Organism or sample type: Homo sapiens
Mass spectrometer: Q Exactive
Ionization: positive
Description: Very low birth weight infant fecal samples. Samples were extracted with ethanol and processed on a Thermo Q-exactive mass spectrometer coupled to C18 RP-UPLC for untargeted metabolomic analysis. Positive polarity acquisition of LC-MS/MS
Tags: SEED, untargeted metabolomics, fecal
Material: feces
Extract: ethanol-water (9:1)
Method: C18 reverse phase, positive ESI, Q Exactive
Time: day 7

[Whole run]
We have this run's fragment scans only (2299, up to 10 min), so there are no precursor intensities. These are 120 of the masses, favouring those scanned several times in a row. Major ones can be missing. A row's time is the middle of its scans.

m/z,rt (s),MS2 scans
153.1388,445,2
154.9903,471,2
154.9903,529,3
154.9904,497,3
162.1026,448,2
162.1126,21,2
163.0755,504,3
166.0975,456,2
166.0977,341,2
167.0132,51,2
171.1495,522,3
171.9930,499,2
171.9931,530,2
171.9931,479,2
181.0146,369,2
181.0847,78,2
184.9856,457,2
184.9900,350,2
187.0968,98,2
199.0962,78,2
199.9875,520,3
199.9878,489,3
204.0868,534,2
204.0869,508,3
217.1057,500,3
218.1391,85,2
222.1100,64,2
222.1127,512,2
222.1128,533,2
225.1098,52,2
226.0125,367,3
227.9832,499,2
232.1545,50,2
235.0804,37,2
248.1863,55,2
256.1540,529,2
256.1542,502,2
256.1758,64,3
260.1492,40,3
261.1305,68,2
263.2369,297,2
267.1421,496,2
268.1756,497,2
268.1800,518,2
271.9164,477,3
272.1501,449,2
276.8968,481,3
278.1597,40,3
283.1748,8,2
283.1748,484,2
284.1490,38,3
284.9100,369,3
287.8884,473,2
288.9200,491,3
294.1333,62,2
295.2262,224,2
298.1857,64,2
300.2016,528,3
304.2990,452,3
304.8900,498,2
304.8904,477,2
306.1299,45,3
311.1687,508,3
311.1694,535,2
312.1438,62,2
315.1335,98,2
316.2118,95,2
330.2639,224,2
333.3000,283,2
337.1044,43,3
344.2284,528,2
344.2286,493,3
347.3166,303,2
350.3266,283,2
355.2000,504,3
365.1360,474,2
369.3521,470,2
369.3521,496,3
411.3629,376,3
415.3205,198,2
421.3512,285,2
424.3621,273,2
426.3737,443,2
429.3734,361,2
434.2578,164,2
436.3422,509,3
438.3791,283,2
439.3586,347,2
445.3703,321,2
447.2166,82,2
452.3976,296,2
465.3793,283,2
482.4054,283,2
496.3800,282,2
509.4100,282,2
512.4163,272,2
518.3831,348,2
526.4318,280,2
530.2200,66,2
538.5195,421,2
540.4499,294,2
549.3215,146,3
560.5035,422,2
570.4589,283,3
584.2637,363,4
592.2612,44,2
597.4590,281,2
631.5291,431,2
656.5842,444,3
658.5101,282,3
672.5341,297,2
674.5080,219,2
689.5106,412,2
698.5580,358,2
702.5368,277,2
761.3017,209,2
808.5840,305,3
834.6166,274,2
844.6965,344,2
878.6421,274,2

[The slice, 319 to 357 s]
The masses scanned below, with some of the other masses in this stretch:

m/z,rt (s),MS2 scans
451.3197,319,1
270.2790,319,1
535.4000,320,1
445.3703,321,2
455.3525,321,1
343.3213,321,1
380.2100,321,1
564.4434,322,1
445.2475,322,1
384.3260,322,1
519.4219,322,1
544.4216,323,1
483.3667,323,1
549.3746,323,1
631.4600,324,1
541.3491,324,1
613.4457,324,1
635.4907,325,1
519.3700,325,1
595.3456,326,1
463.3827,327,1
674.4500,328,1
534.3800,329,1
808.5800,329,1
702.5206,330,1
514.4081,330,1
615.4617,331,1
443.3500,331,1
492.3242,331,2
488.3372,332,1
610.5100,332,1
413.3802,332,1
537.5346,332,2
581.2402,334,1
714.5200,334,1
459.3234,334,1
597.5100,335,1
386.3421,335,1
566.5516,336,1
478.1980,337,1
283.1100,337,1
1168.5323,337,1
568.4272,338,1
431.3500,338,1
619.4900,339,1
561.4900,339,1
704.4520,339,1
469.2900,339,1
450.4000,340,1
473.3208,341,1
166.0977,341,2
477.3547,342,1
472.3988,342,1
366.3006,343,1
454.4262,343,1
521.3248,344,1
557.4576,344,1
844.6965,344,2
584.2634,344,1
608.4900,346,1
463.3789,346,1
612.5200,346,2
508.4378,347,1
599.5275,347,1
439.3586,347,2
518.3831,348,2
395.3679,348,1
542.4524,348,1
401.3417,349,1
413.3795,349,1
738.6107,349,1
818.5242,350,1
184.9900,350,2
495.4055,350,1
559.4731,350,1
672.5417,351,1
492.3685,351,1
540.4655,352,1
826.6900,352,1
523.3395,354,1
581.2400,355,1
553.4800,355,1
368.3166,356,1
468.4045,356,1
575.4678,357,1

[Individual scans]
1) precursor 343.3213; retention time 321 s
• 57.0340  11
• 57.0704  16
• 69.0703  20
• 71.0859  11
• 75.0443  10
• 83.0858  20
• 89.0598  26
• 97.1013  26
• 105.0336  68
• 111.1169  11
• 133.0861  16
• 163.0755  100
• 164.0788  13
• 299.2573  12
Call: The ion is C21H43O3+.

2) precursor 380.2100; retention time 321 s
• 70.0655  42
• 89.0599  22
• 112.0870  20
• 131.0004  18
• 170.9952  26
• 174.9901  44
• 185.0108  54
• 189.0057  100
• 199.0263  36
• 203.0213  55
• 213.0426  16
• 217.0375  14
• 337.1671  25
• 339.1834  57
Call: Likely metal adduct ion. A better scan would help confirm this.

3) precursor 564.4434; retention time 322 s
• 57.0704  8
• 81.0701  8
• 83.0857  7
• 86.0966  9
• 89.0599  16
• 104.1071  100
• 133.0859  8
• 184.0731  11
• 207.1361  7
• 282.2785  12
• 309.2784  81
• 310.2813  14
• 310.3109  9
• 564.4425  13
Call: Ion formula probably C30H62NO8+. A better scan would help confirm this.
Fragment ions:
- 57.0704 C4H9+
- 81.0701 C6H9+
- 83.0857 C6H11+
- 282.2785 C18H36NO+
- 309.2784 C20H37O2+
- 310.3109 C20H40NO+
- 564.4425 C30H62NO8+ precursor

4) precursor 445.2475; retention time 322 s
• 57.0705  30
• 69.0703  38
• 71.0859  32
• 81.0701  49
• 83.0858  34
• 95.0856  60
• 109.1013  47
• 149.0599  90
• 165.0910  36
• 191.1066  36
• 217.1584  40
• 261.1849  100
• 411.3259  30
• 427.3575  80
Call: By mass alone: 109.1013 C8H13+, 95.0856 C7H11+, 83.0858 C6H11+, 81.0701 C6H9+, 71.0859 C5H11+, 69.0703 C5H9+, 57.0705 C4H9+.

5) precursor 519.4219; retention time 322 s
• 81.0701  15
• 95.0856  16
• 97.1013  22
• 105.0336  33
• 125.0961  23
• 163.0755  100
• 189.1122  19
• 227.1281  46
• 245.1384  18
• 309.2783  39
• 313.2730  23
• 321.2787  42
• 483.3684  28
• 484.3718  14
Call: By mass alone: 97.1013 C7H13+, 95.0856 C7H11+, 81.0701 C6H9+.

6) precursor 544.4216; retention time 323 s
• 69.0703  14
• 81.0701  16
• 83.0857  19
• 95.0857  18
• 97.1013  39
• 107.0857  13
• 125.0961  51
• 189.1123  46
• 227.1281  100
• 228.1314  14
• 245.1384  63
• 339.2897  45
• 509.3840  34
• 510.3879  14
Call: Ion formula probably C30H58NO7+.
Fragment ions:
- 69.0703 C5H9+
- 81.0701 C6H9+
- 83.0857 C6H11+
- 95.0857 C7H11+
- 97.1013 C7H13+
- 107.0857 C8H11+
- 125.0961 C8H13O+
- 189.1123 C9H17O4+
- 227.1281 C12H19O4+
- 245.1384 C12H21O5+
- 339.2897 C21H39O3+
- 509.3840 C30H53O6+ loss of H2O + NH3

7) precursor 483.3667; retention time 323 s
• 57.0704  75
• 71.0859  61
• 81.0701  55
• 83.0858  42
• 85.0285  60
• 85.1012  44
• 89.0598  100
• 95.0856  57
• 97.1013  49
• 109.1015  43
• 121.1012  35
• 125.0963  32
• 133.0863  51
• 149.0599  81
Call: By mass alone: 133.0863 C6H13O3+, 121.1012 C9H13+, 109.1015 C8H13+, 97.1013 C7H13+, 95.0856 C7H11+, 89.0598 C4H9O2+, 85.1012 C6H13+, 85.0285 C4H5O2+, 83.0858 C6H11+, 81.0701 C6H9+, 71.0859 C5H11+, 57.0704 C4H9+. Often a marker: 133.0863 (polyethylene glycol unit), 89.0598 (polyethylene glycol unit); isomers are possible.

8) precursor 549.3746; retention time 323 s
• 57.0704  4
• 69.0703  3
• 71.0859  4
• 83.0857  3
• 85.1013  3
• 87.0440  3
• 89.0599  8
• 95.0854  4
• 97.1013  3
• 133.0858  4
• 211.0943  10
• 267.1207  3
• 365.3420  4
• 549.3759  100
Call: Ion formula probably C30H54NaO7+.
Fragment ions:
- 57.0704 C4H9+
- 69.0703 C5H9+
- 71.0859 C5H11+
- 83.0857 C6H11+
- 85.1013 C6H13+
- 87.0440 C4H7O2+
- 95.0854 C7H11+
- 97.1013 C7H13+
- 211.0943 C9H16NaO4+
- 267.1207 C12H20NaO5+
- 365.3420 C24H45O2+ loss of C6H9NaO5
- 549.3759 C30H54NaO7+ precursor

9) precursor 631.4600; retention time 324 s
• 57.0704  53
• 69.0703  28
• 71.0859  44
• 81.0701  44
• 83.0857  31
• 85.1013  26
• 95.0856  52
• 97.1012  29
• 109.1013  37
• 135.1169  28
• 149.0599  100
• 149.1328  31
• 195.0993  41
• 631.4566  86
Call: By mass alone: 149.1328 C11H17+, 135.1169 C10H15+, 109.1013 C8H13+, 97.1012 C7H13+, 95.0856 C7H11+, 85.1013 C6H13+, 83.0857 C6H11+, 81.0701 C6H9+, 71.0859 C5H11+, 69.0703 C5H9+, 57.0704 C4H9+. Tentative formulas, best first: C38H63O7+, score 0.22.

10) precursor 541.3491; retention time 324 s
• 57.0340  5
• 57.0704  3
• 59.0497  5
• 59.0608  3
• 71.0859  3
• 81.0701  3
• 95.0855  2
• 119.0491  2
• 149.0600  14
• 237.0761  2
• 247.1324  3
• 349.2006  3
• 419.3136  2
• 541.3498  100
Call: By mass alone: 95.0855 C7H11+, 81.0701 C6H9+, 71.0859 C5H11+, 59.0608 C2H7N2+, 59.0497 C3H7O+, 57.0704 C4H9+, 57.0340 C3H5O+. Tentative formulas, best first: C28H49N2O8+, score 0.21.

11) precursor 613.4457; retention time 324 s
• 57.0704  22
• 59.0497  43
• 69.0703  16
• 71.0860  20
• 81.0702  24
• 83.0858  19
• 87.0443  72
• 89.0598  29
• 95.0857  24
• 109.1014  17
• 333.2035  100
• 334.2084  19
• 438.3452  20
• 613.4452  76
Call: By mass alone: 109.1014 C8H13+, 95.0857 C7H11+, 89.0598 C4H9O2+, 87.0443 C4H7O2+, 83.0858 C6H11+, 81.0702 C6H9+, 71.0860 C5H11+, 69.0703 C5H9+, 59.0497 C3H7O+, 57.0704 C4H9+. Often a marker: 89.0598 (polyethylene glycol unit); isomers are possible.

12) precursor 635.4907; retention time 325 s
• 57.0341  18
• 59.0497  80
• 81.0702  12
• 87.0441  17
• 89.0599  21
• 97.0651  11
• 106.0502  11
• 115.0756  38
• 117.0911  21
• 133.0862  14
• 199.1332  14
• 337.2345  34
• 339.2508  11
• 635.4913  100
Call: By mass alone: 106.0502 C3H8NO3+, 97.0651 C6H9O+, 89.0599 C4H9O2+, 87.0441 C4H7O2+, 81.0702 C6H9+, 59.0497 C3H7O+, 57.0341 C3H5O+. Often a marker: 89.0599 (polyethylene glycol unit); isomers are possible.

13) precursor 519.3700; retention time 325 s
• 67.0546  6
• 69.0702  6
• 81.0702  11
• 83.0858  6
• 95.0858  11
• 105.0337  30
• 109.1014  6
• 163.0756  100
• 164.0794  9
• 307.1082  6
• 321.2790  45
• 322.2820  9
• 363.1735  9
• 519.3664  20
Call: Ion formula probably C31H51O6+.
Fragment ions:
- 67.0546 C5H7+
- 69.0702 C5H9+
- 81.0702 C6H9+
- 83.0858 C6H11+
- 95.0858 C7H11+
- 105.0337 C7H5O+
- 109.1014 C8H13+
- 163.0756 C10H11O2+
- 321.2790 C21H37O2+ loss of C10H14O4
- 519.3664 C31H51O6+ precursor

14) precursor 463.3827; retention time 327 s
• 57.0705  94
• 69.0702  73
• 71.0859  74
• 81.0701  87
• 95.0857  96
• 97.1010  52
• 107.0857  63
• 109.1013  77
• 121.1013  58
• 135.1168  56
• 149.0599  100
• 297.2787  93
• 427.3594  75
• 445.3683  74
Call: By mass alone: 135.1168 C10H15+, 121.1013 C9H13+, 109.1013 C8H13+, 107.0857 C8H11+, 97.1010 C7H13+, 95.0857 C7H11+, 81.0701 C6H9+, 71.0859 C5H11+, 69.0702 C5H9+, 57.0705 C4H9+. Tentative formulas, best first: C26H55O4S+, score 0.17.

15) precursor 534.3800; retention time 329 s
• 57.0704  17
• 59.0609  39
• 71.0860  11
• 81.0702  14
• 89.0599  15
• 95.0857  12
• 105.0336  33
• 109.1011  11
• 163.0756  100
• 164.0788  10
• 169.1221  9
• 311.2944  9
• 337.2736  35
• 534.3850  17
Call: Ion formula probably C31H52NO6+.
Fragment ions:
- 57.0704 C4H9+
- 71.0860 C5H11+
- 81.0702 C6H9+
- 95.0857 C7H11+
- 105.0336 C7H5O+
- 109.1011 C8H13+
- 163.0756 C10H11O2+
- 169.1221 C10H17O2+
- 311.2944 C20H39O2+
- 337.2736 C21H37O3+ loss of C10H15NO3
- 534.3850 C31H52NO6+ precursor

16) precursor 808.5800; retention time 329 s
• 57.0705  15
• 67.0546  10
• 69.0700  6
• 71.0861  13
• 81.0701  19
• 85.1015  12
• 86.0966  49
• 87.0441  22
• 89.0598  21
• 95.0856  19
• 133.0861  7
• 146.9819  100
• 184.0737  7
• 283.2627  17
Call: Likely formula C44H84NO8P ([M+Na]+, ion C44H84NNaO8P+). A better scan would help confirm this.
Fragment ions:
- 57.0705 C4H9+
- 67.0546 C5H7+
- 69.0700 C5H9+
- 71.0861 C5H11+
- 81.0701 C6H9+
- 85.1015 C6H13+
- 86.0966 C5H12N+
- 87.0441 C4H7O2+
- 95.0856 C7H11+
- 146.9819 C2H5NaO4P+
- 283.2627 C18H35O2+

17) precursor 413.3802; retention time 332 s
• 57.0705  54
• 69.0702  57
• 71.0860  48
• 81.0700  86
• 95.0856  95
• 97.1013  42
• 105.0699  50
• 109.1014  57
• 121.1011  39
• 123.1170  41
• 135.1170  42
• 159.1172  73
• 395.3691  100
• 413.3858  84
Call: Neutral losses: H2O to 395.3691. By mass alone: 159.1172 C12H15+, 135.1170 C10H15+, 123.1170 C9H15+, 121.1011 C9H13+, 109.1014 C8H13+, 105.0699 C8H9+, 97.1013 C7H13+, 95.0856 C7H11+, 81.0700 C6H9+, 71.0860 C5H11+, 69.0702 C5H9+, 57.0705 C4H9+.

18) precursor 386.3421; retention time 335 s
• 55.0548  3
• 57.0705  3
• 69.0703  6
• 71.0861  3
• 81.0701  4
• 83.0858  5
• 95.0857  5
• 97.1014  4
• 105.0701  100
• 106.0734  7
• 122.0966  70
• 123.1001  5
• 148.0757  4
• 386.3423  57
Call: A weak lead: FA 18:1 amide of phenethylamine, C26H43NO, [M+H]+.
Fragment ions:
- 69.0703 C5H9+
- 83.0858 C6H11+
- 95.0857 C7H11+
- 97.1014 C7H13+
- 105.0701 C8H9+
- 122.0966 C8H12N+
- 386.3423 C26H44NO+ precursor

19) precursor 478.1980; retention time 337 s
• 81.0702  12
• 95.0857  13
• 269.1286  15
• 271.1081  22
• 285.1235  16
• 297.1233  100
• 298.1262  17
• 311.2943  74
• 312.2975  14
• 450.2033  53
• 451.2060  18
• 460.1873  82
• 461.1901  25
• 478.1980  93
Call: Ion formula probably C26H28N3O6+.
Fragment ions:
- 81.0702 C6H9+
- 95.0857 C7H11+
- 269.1286 C16H17N2O2+
- 271.1081 C15H15N2O3+
- 285.1235 C16H17N2O3+ loss of C10H11NO3
- 297.1233 C17H17N2O3+ loss of C9H11NO3
- 450.2033 C25H28N3O5+ loss of CO
- 460.1873 C26H26N3O5+ loss of H2O
- 478.1980 C26H28N3O6+ precursor

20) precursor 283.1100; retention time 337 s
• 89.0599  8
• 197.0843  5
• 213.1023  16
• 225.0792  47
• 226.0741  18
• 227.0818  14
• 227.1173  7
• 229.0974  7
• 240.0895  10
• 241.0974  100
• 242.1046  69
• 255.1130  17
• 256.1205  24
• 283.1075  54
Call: Likely formula C16H14N2O3 ([M+H]+, ion C16H15N2O3+).
Fragment ions:
- 213.1023 C13H13N2O+ loss of C3H2O2
- 225.0792 C14H11NO2+•
- 226.0741 C13H10N2O2+•
- 227.1173 C14H15N2O+ loss of C2O2
- 229.0974 C13H13N2O2+ loss of C3H2O
- 240.0895 C14H12N2O2+•
- 241.0974 C14H13N2O2+ loss of C2H2O
- 242.1046 C14H14N2O2+•
- 255.1130 C15H15N2O2+ loss of CO
- 283.1075 C16H15N2O3+ precursor

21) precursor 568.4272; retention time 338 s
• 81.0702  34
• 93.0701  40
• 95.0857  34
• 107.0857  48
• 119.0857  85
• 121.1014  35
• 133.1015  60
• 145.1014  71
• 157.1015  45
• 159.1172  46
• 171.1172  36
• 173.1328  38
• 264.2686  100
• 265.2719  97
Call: By mass alone: 173.1328 C13H17+, 171.1172 C13H15+, 159.1172 C12H15+, 157.1015 C12H13+, 145.1014 C11H13+, 133.1015 C10H13+, 121.1014 C9H13+, 119.0857 C9H11+, 107.0857 C8H11+, 95.0857 C7H11+, 93.0701 C7H9+, 81.0702 C6H9+.

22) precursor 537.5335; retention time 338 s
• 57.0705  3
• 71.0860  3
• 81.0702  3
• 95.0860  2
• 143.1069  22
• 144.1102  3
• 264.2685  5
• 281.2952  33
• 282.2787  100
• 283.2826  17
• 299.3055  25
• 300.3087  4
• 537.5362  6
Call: Tentatively N-[2-(hexadecanoylamino)ethyl]hexadecanamide, CCCCCCCCCCCCCCCC(=O)NCCNC(=O)CCCCCCCCCCCCCCC or a related isomer (C34H68N2O2, [M+H]+).
Fragment ions:
- 143.1069 C8H15O2+
- 264.2685 C18H34N+
- 281.2952 C18H37N2+
- 282.2787 C18H36NO+
- 299.3055 C18H39N2O+
- 537.5362 C34H69N2O2+ precursor

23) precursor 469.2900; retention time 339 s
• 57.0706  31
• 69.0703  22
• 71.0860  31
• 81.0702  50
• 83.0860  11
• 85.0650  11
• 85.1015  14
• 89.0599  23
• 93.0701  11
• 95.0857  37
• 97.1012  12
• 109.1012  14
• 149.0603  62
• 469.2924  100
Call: By mass alone: 109.1012 C8H13+, 97.1012 C7H13+, 95.0857 C7H11+, 93.0701 C7H9+, 89.0599 C4H9O2+, 85.1015 C6H13+, 83.0860 C6H11+, 81.0702 C6H9+, 71.0860 C5H11+, 69.0703 C5H9+, 57.0706 C4H9+. Often a marker: 89.0599 (polyethylene glycol unit); isomers are possible. Tentative formulas, best first: C24H41N2O7+, score 0.20.

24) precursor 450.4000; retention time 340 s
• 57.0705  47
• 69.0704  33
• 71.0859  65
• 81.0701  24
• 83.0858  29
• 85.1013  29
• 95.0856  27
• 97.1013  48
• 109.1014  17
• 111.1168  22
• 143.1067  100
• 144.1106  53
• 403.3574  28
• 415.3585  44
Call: By mass alone: 111.1168 C8H15+, 109.1014 C8H13+, 97.1013 C7H13+, 95.0856 C7H11+, 85.1013 C6H13+, 83.0858 C6H11+, 81.0701 C6H9+, 71.0859 C5H11+, 69.0704 C5H9+, 57.0705 C4H9+.

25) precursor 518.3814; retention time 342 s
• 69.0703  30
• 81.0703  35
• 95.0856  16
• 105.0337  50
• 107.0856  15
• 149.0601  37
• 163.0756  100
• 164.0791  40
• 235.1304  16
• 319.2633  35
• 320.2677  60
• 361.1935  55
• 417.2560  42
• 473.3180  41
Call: By mass alone: 107.0856 C8H11+, 95.0856 C7H11+, 81.0703 C6H9+, 69.0703 C5H9+.

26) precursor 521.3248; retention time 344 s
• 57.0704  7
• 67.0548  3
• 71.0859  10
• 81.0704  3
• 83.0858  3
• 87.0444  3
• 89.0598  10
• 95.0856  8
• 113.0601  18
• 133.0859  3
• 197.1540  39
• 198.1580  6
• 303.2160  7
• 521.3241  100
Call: By mass alone: 113.0601 C6H9O2+, 95.0856 C7H11+, 89.0598 C4H9O2+, 87.0444 C4H7O2+, 83.0858 C6H11+, 81.0704 C6H9+, 71.0859 C5H11+, 67.0548 C5H7+, 57.0704 C4H9+. Often a marker: 89.0598 (polyethylene glycol unit); isomers are possible. Tentative formulas, best first: C33H45O5+, score 0.28.

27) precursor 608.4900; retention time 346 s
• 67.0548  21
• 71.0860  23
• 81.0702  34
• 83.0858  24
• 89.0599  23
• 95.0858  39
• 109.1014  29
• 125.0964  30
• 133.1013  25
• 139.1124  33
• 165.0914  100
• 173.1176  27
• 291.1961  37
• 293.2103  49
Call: Ion formula probably C36H66NO6+.
Fragment ions:
- 67.0548 C5H7+
- 71.0860 C5H11+
- 81.0702 C6H9+
- 83.0858 C6H11+
- 95.0858 C7H11+
- 109.1014 C8H13+
- 125.0964 C8H13O+
- 133.1013 C10H13+
- 139.1124 C9H15O+
- 165.0914 C10H13O2+
- 173.1176 C9H17O3+
- 291.1961 C18H27O3+
- 293.2103 C18H29O3+

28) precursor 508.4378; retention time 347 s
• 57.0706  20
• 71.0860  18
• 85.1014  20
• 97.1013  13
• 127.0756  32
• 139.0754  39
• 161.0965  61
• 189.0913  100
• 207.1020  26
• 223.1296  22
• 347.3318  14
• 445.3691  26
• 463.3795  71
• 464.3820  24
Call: Neutral losses: C2H7N to 463.3795. Tentative formulas, best first: C31H58NO4+, score 0.57. If C31H58NO4+: fragments: 463.3795 C29H51O4+, 445.3691 C29H49O3+, 347.3318 C24H43O+, 207.1020 C12H15O3+, 189.0913 C12H13O2+, 161.0965 C11H13O+, 139.0754 C8H11O2+, 127.0756 C7H11O2+, 97.1013 C7H13+, 85.1014 C6H13+, 71.0860 C5H11+, 57.0706 C4H9+.

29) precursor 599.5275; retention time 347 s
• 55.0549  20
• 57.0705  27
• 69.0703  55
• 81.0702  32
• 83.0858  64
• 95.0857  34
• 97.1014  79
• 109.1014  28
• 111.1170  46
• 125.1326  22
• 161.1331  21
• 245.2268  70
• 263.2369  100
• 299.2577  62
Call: By mass alone: 161.1331 C12H17+, 125.1326 C9H17+, 111.1170 C8H15+, 109.1014 C8H13+, 97.1014 C7H13+, 95.0857 C7H11+, 83.0858 C6H11+, 81.0702 C6H9+, 69.0703 C5H9+, 57.0705 C4H9+, 55.0549 C4H7+. Tentative formulas, best first: C36H71O6+, score 0.49.

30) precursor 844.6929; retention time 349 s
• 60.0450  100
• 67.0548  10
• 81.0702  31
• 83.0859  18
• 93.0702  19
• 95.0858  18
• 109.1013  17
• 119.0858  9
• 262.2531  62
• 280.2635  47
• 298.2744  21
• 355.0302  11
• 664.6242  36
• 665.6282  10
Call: A weak lead: HexCer 42:1;O4, C48H93NO10, [M+H]+.
Fragment ions:
- 60.0450 C2H6NO+
- 67.0548 C5H7+
- 81.0702 C6H9+
- 83.0859 C6H11+
- 93.0702 C7H9+
- 95.0858 C7H11+
- 109.1013 C8H13+
- 119.0858 C9H11+
- 262.2531 C18H32N+
- 280.2635 C18H34NO+
- 298.2744 C18H36NO2+
- 664.6242 C42H82NO4+ loss of C6H12O6

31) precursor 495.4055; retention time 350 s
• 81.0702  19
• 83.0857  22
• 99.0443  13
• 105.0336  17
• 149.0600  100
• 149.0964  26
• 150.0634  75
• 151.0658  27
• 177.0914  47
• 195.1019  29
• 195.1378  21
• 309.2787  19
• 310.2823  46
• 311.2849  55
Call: Ion formula probably C30H55O5+. This ion alone may not settle the call.
Fragment ions:
- 81.0702 C6H9+
- 83.0857 C6H11+
- 99.0443 C5H7O2+
- 105.0336 C7H5O+
- 149.0600 C9H9O2+
- 149.0964 C10H13O+
- 177.0914 C11H13O2+
- 195.1019 C11H15O3+
- 195.1378 C12H19O2+
- 309.2787 C20H37O2+ loss of C10H18O3

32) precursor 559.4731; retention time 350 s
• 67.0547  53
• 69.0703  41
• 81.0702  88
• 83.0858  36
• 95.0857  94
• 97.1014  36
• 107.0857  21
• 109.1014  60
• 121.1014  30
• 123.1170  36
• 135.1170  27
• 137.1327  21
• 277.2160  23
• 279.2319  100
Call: Ion formula probably C36H63O4+.
Fragment ions:
- 67.0547 C5H7+
- 69.0703 C5H9+
- 81.0702 C6H9+
- 83.0858 C6H11+
- 95.0857 C7H11+
- 97.1014 C7H13+
- 107.0857 C8H11+
- 109.1014 C8H13+
- 121.1014 C9H13+
- 123.1170 C9H15+
- 135.1170 C10H15+
- 137.1327 C10H17+
- 277.2160 C18H29O2+
- 279.2319 C18H31O2+

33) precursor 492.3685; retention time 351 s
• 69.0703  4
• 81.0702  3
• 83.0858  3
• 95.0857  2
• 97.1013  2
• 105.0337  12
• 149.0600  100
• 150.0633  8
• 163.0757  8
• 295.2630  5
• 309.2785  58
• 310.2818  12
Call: Likely 2-[2-[(Z)-octadec-9-enoyl]oxyethoxy]ethyl benzoate, CCCCCCCCC=CCCCCCCCC(=O)OCCOCCOC(=O)c1ccccc1 or a close isomer (C29H46O5, [M+NH4]+).
Fragment ions:
- 69.0703 C5H9+
- 105.0337 C7H5O+
- 149.0600 C9H9O2+
- 163.0757 C10H11O2+
- 295.2630 C19H35O2+ loss of C10H15NO3
- 309.2785 C20H37O2+ loss of C9H13NO3

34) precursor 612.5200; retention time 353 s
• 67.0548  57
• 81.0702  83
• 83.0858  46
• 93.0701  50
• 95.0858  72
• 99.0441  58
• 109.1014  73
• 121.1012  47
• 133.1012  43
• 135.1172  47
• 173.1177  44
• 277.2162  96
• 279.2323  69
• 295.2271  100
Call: Ion formula probably C36H70NO6+.
Fragment ions:
- 67.0548 C5H7+
- 81.0702 C6H9+
- 83.0858 C6H11+
- 93.0701 C7H9+
- 95.0858 C7H11+
- 99.0441 C5H7O2+
- 109.1014 C8H13+
- 121.1012 C9H13+
- 133.1012 C10H13+
- 135.1172 C10H15+
- 173.1177 C9H17O3+
- 277.2162 C18H29O2+
- 279.2323 C18H31O2+
- 295.2271 C18H31O3+

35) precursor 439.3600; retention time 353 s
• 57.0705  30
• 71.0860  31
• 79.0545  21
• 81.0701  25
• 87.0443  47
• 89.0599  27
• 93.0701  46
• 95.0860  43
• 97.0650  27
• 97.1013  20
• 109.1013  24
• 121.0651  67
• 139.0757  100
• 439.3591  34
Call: Ion formula probably C30H47O2+. A better scan would help confirm this.
Fragment ions:
- 57.0705 C4H9+
- 71.0860 C5H11+
- 79.0545 C6H7+
- 81.0701 C6H9+
- 87.0443 C4H7O2+
- 93.0701 C7H9+
- 95.0860 C7H11+
- 97.0650 C6H9O+
- 97.1013 C7H13+
- 109.1013 C8H13+
- 121.0651 C8H9O+
- 139.0757 C8H11O2+
- 439.3591 C30H47O2+ precursor

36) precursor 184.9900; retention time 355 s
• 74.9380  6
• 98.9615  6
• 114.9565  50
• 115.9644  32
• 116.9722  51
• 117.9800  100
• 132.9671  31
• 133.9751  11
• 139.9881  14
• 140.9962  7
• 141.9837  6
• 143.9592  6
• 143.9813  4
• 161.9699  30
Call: Likely inorganic or metal-containing ion.

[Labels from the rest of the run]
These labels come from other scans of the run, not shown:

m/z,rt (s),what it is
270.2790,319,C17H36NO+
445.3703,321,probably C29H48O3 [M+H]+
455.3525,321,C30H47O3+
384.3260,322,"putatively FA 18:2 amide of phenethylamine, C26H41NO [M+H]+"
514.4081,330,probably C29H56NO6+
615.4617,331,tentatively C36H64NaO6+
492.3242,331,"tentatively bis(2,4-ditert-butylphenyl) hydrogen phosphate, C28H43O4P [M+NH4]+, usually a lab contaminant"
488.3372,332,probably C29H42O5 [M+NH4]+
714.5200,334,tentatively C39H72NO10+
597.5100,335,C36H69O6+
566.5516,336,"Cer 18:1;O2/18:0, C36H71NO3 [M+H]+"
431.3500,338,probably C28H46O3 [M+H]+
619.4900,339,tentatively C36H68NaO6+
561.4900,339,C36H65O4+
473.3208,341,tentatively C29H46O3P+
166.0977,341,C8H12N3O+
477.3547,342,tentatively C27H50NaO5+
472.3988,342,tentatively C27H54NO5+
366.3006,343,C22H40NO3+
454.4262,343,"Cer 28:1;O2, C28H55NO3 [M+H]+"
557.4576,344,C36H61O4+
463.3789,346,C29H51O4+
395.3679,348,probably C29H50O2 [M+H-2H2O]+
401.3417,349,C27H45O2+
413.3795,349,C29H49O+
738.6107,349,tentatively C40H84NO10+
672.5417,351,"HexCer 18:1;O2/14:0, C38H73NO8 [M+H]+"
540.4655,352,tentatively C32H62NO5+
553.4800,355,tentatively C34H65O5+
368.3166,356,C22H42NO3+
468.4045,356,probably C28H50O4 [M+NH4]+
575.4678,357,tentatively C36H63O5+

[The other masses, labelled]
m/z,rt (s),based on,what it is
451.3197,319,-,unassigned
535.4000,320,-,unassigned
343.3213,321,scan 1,probably C21H43O3+
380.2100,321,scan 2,probably a metal adduct ion
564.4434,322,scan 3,tentatively C30H62NO8+
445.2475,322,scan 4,unassigned
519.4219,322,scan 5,unassigned
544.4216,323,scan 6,tentatively C30H58NO7+
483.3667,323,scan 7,unassigned
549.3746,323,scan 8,tentatively C30H54NaO7+
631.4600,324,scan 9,unassigned
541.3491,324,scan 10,unassigned
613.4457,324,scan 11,unassigned
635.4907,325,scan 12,unassigned
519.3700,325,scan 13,tentatively C31H51O6+
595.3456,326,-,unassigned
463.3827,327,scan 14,unassigned
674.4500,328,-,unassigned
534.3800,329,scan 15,tentatively C31H52NO6+
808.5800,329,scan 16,probably C44H84NO8P [M+Na]+
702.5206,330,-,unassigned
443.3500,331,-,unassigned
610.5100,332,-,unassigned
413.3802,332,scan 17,unassigned
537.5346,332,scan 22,"tentatively N-[2-(hexadecanoylamino)ethyl]hexadecanamide or an isomer, C34H68N2O2 [M+H]+, usually a lab contaminant"
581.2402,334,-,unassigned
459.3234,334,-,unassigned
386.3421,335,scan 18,"tentatively FA 18:1 amide of phenethylamine, C26H43NO [M+H]+"
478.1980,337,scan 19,tentatively C26H28N3O6+
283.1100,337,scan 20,probably C16H14N2O3 [M+H]+
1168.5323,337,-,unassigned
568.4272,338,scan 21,unassigned
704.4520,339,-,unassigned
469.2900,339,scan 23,unassigned
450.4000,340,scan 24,unassigned
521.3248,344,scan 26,unassigned
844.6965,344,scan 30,"tentatively HexCer 42:1;O4, C48H93NO10 [M+H]+"
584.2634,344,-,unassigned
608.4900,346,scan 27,tentatively C36H66NO6+
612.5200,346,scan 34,tentatively C36H70NO6+
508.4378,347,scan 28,unassigned
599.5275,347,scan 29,unassigned
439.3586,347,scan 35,tentatively C30H47O2+
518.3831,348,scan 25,unassigned
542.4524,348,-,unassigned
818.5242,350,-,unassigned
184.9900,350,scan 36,probably an inorganic or metal-containing ion
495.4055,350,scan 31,tentatively C30H55O5+
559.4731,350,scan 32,tentatively C36H63O4+
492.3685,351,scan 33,"likely 2-[2-[(Z)-octadec-9-enoyl]oxyethoxy]ethyl benzoate or an isomer, C29H46O5 [M+NH4]+, usually a lab contaminant"
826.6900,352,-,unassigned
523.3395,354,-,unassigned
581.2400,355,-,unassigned